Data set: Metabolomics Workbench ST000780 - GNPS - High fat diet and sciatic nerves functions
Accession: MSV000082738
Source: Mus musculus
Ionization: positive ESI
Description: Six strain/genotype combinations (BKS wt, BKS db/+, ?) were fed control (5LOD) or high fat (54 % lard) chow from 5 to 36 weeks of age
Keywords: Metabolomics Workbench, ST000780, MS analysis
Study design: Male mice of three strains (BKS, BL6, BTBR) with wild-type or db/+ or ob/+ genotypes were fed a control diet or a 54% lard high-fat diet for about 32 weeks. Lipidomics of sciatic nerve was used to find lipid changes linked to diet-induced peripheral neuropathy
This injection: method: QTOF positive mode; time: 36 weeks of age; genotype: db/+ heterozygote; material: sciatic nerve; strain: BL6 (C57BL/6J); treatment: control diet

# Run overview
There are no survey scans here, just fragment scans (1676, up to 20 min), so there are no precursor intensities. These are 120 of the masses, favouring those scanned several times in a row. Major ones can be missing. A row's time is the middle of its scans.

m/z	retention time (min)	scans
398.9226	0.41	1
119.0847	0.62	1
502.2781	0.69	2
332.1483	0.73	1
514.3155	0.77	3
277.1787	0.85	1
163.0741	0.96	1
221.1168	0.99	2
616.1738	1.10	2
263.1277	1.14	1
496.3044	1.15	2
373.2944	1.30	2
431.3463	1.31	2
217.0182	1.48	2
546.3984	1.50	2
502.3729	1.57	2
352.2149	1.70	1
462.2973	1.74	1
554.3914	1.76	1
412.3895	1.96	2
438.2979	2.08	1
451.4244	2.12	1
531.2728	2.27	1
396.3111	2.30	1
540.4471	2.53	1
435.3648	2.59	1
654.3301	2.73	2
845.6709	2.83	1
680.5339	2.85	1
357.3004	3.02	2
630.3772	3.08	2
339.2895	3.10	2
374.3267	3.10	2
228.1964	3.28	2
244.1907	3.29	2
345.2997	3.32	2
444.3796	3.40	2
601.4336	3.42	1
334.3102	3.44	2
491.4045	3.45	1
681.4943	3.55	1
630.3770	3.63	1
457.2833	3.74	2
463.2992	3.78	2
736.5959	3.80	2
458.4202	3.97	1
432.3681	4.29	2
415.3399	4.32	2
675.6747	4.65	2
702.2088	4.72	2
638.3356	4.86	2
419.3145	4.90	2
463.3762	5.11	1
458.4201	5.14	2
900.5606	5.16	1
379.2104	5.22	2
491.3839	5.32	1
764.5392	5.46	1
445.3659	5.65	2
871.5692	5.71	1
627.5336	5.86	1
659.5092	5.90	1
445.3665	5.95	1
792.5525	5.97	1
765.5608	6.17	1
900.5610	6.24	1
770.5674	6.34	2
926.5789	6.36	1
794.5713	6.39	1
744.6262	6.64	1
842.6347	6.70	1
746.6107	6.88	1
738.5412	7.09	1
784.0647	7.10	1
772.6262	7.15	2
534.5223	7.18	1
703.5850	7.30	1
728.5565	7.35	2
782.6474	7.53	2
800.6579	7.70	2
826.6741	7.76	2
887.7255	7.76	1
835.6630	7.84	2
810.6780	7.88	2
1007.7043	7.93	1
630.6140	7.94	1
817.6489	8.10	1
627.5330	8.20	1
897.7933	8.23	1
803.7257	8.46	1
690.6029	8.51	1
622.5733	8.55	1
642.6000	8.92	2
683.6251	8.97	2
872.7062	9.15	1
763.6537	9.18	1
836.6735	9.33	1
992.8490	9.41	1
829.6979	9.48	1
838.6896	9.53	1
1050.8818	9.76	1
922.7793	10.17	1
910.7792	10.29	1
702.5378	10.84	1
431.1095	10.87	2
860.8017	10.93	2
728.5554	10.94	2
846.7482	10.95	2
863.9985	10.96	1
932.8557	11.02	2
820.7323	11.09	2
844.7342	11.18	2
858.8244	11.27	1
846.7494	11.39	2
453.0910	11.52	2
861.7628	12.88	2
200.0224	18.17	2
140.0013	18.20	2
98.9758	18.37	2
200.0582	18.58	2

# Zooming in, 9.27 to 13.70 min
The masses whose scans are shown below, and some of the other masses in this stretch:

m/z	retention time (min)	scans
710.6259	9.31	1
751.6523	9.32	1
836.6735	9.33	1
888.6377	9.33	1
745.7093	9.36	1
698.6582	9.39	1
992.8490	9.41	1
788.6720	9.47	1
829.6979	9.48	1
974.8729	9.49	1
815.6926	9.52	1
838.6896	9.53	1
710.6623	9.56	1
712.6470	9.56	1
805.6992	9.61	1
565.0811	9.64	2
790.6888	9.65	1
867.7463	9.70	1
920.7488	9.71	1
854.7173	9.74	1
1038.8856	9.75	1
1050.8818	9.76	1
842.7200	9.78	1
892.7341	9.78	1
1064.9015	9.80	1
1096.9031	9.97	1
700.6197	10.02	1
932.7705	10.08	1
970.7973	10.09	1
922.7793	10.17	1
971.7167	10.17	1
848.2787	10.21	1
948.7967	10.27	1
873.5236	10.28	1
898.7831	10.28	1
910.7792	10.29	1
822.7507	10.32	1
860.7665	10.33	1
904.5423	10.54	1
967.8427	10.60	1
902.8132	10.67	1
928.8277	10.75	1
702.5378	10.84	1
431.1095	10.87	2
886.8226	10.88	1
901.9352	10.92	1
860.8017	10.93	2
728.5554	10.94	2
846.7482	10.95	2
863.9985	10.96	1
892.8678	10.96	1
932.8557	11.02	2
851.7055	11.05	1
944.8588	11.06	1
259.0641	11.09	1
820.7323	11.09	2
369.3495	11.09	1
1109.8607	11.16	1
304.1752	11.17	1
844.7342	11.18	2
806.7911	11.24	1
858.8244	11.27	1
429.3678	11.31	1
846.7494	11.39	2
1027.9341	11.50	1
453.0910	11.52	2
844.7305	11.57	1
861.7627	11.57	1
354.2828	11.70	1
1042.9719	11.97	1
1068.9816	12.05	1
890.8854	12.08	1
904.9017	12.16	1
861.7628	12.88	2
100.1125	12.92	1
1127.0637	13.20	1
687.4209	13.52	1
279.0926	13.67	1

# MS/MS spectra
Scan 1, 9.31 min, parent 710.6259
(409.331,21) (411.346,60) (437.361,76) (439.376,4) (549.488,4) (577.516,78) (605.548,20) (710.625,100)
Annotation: Lipid: TG 40:1 (C43H80O6, [M+NH4]+). Only the total of carbons and double bonds is known.
Peak formulas, by exact mass: 409.331 C25H45O4+ | 411.346 C25H47O4+ | 437.361 C27H49O4+ | 439.376 C27H51O4+ | 549.488 C35H65O4+ | 577.516 C37H69O4+ | 605.548 C39H73O4+ | 710.625 C43H84NO6+ (precursor)

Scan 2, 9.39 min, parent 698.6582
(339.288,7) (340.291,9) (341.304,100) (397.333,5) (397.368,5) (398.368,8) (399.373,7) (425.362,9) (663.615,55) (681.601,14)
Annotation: Formula candidates: C43H88NO5+ 0.20.

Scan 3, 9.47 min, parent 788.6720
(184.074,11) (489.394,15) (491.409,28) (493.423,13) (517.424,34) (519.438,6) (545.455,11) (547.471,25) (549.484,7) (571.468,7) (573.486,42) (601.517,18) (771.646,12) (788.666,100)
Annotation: Lipid: TG 46:4 (C49H86O6, [M+NH4]+).
Peak formulas, by exact mass: 489.394 C31H53O4+ | 491.409 C31H55O4+ | 493.423 C31H57O4+ | 517.424 C33H57O4+ | 519.438 C33H59O4+ | 545.455 C35H61O4+ | 547.471 C35H63O4+ | 549.484 C35H65O4+ | 571.468 C37H63O4+ | 573.486 C37H65O4+ | 601.517 C39H69O4+ | 771.646 C49H87O6+

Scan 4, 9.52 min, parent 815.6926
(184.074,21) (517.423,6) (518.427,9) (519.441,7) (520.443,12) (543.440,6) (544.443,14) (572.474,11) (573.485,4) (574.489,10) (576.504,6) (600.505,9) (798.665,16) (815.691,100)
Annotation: [M+H]+ of SM 42:1;O2, C47H95N2O6P (rule-based lipid annotation).
Peak formulas, by exact mass: 184.074 C5H15NO4P+ | 815.691 C47H96N2O6P+ (precursor)

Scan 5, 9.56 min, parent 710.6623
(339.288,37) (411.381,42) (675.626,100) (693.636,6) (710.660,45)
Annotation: Fragments are those of a diacylglycerol. Mass fits DG 18:1_23:0, C44H84O5, as [M+NH4]+. Chain lengths come from the fragments; sn-positions and double-bond positions are open.
Peak formulas, by exact mass: 339.288 C21H39O3+ | 411.381 C26H51O3+ | 675.626 C44H83O4+ | 693.636 C44H85O5+ | 710.660 C44H88NO5+ (precursor)

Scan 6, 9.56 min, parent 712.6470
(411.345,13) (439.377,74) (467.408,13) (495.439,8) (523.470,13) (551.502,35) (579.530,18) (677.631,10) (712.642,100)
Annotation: Best ion formula, uncertain: C43H86NO6+.
Peak formulas, by exact mass: 411.345 C25H47O4+ | 439.377 C27H51O4+ | 467.408 C29H55O4+ | 495.439 C31H59O4+ | 523.470 C33H63O4+ | 551.502 C35H67O4+ | 712.642 C43H86NO6+ (precursor)

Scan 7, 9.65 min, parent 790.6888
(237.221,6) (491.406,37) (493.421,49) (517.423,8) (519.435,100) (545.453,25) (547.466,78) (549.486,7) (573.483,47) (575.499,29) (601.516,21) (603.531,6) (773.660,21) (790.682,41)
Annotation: Level 3: TG 46:3 | C49H88O6 | [M+NH4]+.
Peak formulas, by exact mass: 237.221 C16H29O+ | 491.406 C31H55O4+ | 517.423 C33H57O4+ | 545.453 C35H61O4+ | 549.486 C35H65O4+ | 601.516 C39H69O4+ | 603.531 C39H71O4+ | 773.660 C49H89O6+ | 790.682 C49H92NO6+ (precursor)

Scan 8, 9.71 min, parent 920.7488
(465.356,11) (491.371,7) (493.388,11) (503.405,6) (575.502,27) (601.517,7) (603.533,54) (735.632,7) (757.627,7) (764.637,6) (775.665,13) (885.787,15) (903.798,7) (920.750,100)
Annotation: Best ion formula, uncertain: C55H102NO9+. This spectrum alone may not be enough to confirm it.
Peak formulas, by exact mass: 465.356 C28H49O5+ | 491.371 C30H51O5+ | 493.388 C30H53O5+ | 575.502 C37H67O4+ | 601.517 C39H69O4+ | 603.533 C39H71O4+ | 735.632 C42H87O9+ | 764.637 C46H86NO7+ | 775.665 C45H91O9+ | 920.750 C55H102NO9+ (precursor)

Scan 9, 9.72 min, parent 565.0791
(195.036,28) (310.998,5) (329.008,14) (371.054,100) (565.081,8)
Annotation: Formula candidates: C27H22N2O8PS+ 0.09.

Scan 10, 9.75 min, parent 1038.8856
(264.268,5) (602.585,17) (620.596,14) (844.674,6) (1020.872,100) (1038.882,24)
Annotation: Composition C62H120NO10+; not identified further.

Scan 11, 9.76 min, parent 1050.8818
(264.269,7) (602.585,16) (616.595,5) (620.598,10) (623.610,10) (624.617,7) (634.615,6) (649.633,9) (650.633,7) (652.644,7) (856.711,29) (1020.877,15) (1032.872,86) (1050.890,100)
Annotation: Best ion formula, uncertain: C63H120NO10+. A better scan would help confirm this.

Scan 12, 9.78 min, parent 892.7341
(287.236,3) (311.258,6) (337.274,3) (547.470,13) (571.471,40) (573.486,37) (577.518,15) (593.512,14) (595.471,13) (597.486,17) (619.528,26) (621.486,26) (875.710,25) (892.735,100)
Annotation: Level 3: TG 54:8 | C57H94O6 | [M+NH4]+. Sum composition; the individual chains are not resolved.
Peak formulas, by exact mass: 287.236 C20H31O+ | 311.258 C19H35O3+ | 337.274 C21H37O3+ | 547.470 C35H63O4+ | 571.471 C37H63O4+ | 573.486 C37H65O4+ | 577.518 C37H69O4+ | 593.512 C37H69O5+ | 595.471 C39H63O4+ | 597.486 C39H65O4+ | 619.528 C39H71O5+ | 621.486 C41H65O4+ | 875.710 C57H95O6+ | 892.735 C57H98NO6+ (precursor)

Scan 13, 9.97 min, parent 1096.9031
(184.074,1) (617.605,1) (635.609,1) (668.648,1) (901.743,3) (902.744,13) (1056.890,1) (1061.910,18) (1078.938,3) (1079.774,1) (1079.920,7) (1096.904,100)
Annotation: Composition C66H123NNaO9+; not identified further. This ion alone may not settle the call.

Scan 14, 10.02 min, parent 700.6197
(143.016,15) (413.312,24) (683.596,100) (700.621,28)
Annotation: Tentatively octadecyl 3-(3-octadecoxy-3-oxopropyl)sulfanylpropanoate, CCCCCCCCCCCCCCCCCCOC(=O)CCSCCC(=O)OCCCCCCCCCCCCCCCCCC or a related isomer (C42H82O4S, [M+NH4]+).
Peak formulas, by exact mass: 143.016 C6H7O2S+ | 683.596 C42H83O4S+ | 700.621 C42H86NO4S+ (precursor)

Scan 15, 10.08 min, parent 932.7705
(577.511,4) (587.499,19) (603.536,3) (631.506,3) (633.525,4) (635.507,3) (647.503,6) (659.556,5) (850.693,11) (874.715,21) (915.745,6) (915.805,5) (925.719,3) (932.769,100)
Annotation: Best ion formula, uncertain: C60H102NO6+.

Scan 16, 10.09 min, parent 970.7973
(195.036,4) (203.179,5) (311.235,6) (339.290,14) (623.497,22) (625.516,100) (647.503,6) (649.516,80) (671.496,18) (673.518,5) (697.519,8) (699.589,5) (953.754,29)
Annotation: Best ion formula, uncertain: C58H109NNaO8+. This ion alone may not settle the call.
Peak formulas, by exact mass: 203.179 C15H23+ | 339.290 C21H39O3+ | 623.497 C39H68NaO4+ | 625.516 C39H70NaO4+

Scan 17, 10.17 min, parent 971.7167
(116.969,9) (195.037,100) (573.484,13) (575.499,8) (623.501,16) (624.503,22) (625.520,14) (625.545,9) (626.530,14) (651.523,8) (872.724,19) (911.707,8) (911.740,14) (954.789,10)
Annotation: Best ion formula, uncertain: C57H100N2O8P+.

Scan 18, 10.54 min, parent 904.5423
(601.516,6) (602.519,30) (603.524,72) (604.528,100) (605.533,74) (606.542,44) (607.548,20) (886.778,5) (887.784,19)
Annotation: Best ion formula, uncertain: C42H82NO19+. This spectrum alone may not be enough to confirm it.
Peak formulas, by exact mass: 601.516 C39H69O4+ | 605.533 C35H73O7+ | 606.542 C38H72NO4+

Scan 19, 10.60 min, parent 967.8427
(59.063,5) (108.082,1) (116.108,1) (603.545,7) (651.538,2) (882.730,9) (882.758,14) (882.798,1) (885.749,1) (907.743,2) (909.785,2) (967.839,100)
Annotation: Best ion formula, uncertain: C61H111N2O6+. This ion alone may not settle the call.
Peak formulas, by exact mass: 108.082 C7H10N+ | 116.108 C6H14NO+ | 603.545 C38H71N2O3+ | 651.538 C43H71O4+ | 882.758 C56H100NO6+ | 909.785 C59H105O6+ | 967.839 C61H111N2O6+ (precursor)

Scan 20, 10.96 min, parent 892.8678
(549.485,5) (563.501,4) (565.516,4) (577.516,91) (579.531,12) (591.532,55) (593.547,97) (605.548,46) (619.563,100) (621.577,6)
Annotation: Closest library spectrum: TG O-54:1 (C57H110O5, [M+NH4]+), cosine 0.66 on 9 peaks; too weak to name it.

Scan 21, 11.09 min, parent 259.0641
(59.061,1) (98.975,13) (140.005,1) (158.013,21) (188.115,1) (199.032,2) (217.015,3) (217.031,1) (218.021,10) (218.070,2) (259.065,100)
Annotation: Reads as iron adduct ion (FeC13H17NO+).

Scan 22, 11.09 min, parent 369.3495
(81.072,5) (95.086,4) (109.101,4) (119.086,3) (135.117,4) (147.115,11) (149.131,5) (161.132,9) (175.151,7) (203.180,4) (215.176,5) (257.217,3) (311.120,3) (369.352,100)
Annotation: Composition C27H45+; not identified further.

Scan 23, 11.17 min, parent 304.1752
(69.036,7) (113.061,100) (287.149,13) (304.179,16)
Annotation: Tentatively C=C(C)C(=O)OCCOCCOCCOC(=O)C(=C)C or a related isomer (C14H22O6, [M+NH4]+). Class: Carboxylic acids and derivatives.
Ranked candidates for C14H22O6 [M+NH4]+: C=C(C)C(=O)OCCOCCOCCOC(=O)C(=C)C (0.47) | none of these (0.53)
Peak formulas, by exact mass: 113.061 C6H9O2+ | 287.149 C14H23O6+ | 304.179 C14H26NO6+ (precursor)

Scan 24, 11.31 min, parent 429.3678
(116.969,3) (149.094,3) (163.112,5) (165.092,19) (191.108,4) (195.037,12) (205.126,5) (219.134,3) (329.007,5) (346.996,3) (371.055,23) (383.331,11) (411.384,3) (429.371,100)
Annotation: Best ion formula, uncertain: C29H49O2+. A better scan would help confirm this.

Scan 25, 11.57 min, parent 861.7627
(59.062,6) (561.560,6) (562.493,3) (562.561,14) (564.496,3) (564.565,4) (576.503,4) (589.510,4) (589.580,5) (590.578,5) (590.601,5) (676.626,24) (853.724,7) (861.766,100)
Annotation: Best ion formula, uncertain: C53H101N2O6+. This ion alone may not settle the call.
Peak formulas, by exact mass: 561.560 C38H73O2+ | 564.496 C35H66NO4+ | 564.565 C41H72+• | 589.510 C37H67NO4+• | 676.626 C43H82NO4+ | 861.766 C53H101N2O6+ (precursor)

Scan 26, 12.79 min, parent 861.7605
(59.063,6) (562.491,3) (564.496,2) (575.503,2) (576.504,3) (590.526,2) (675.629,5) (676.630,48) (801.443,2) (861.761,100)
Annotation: Best ion formula, uncertain: C53H101N2O6+. This ion alone may not settle the call.

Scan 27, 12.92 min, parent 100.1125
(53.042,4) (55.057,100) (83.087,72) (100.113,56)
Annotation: Composition C6H14N+; not identified further.

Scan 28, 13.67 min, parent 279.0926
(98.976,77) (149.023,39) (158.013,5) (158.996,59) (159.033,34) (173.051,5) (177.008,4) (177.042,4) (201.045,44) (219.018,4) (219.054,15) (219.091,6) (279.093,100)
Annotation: Composition C18H16OP+; not identified further. Much of the strong signal is not assigned to this ion.

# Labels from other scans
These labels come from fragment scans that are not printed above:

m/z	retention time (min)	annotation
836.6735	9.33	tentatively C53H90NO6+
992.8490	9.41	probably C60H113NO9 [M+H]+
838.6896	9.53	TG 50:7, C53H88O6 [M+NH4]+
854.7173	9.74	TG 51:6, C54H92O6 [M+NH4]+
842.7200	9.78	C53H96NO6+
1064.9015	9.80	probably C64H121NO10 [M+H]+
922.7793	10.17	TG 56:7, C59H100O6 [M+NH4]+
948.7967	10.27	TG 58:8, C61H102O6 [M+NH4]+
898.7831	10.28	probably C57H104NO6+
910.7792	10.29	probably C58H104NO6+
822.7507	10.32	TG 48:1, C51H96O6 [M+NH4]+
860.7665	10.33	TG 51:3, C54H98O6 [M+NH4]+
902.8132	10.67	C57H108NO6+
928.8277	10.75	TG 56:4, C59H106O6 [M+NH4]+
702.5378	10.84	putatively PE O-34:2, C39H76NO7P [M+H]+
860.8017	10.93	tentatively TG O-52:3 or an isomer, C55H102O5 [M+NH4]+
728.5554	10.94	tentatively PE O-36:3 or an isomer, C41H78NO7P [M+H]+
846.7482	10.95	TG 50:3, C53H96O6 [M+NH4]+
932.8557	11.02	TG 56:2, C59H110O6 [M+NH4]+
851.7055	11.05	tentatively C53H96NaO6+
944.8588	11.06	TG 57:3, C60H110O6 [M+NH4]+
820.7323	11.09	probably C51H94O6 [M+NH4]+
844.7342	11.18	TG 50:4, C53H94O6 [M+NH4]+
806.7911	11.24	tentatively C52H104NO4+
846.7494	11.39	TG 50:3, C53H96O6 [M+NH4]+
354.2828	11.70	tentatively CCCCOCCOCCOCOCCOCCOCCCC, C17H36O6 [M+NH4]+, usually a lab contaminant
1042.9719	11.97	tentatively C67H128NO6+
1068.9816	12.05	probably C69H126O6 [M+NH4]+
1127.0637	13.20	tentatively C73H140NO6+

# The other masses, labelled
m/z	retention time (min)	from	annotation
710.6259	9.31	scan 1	TG 40:1, C43H80O6 [M+NH4]+
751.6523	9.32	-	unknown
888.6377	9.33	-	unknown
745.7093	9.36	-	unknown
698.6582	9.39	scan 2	unknown
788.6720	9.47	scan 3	TG 46:4, C49H86O6 [M+NH4]+
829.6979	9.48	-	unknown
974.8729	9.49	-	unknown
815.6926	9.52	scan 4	SM 42:1;O2, C47H95N2O6P [M+H]+
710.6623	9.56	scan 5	DG 18:1_23:0, C44H84O5 [M+NH4]+
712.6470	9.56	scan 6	tentatively C43H86NO6+
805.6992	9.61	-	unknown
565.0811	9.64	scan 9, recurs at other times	unknown (perhaps background, or a peak's tail)
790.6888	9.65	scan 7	TG 46:3, C49H88O6 [M+NH4]+
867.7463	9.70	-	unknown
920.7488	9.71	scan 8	tentatively C55H102NO9+
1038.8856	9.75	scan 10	probably C62H120NO10+
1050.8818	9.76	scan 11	tentatively C63H120NO10+
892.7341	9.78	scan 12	TG 54:8, C57H94O6 [M+NH4]+
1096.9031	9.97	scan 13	probably C66H123NNaO9+
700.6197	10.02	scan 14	tentatively octadecyl 3-(3-octadecoxy-3-oxopropyl)sulfanylpropanoate or an isomer, C42H82O4S [M+NH4]+, usually a lab contaminant
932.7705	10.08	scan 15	tentatively C60H102NO6+
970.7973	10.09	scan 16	tentatively C58H109NNaO8+
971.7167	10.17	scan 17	tentatively C57H100N2O8P+
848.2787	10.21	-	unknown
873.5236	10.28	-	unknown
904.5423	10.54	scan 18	tentatively C42H82NO19+
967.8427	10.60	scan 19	tentatively C61H111N2O6+
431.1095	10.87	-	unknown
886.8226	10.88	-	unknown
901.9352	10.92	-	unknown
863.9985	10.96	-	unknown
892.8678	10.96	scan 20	unknown
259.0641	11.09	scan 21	probably an iron adduct ion
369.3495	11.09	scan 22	probably C27H45+
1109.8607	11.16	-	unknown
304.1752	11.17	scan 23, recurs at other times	tentatively C=C(C)C(=O)OCCOCCOCCOC(=O)C(=C)C or an isomer, C14H22O6 [M+NH4]+, usually a lab contaminant (perhaps background, or a peak's tail)
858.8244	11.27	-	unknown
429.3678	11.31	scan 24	tentatively C29H49O2+
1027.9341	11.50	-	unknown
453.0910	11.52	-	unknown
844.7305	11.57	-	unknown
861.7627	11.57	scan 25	tentatively C53H101N2O6+
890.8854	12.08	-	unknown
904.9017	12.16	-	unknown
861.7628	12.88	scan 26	tentatively C53H101N2O6+
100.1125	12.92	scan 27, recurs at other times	probably C6H14N+ (perhaps background, or a peak's tail)
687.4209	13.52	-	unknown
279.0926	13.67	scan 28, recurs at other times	probably C18H16OP+ (the spectrum may be mixed) (perhaps background, or a peak's tail)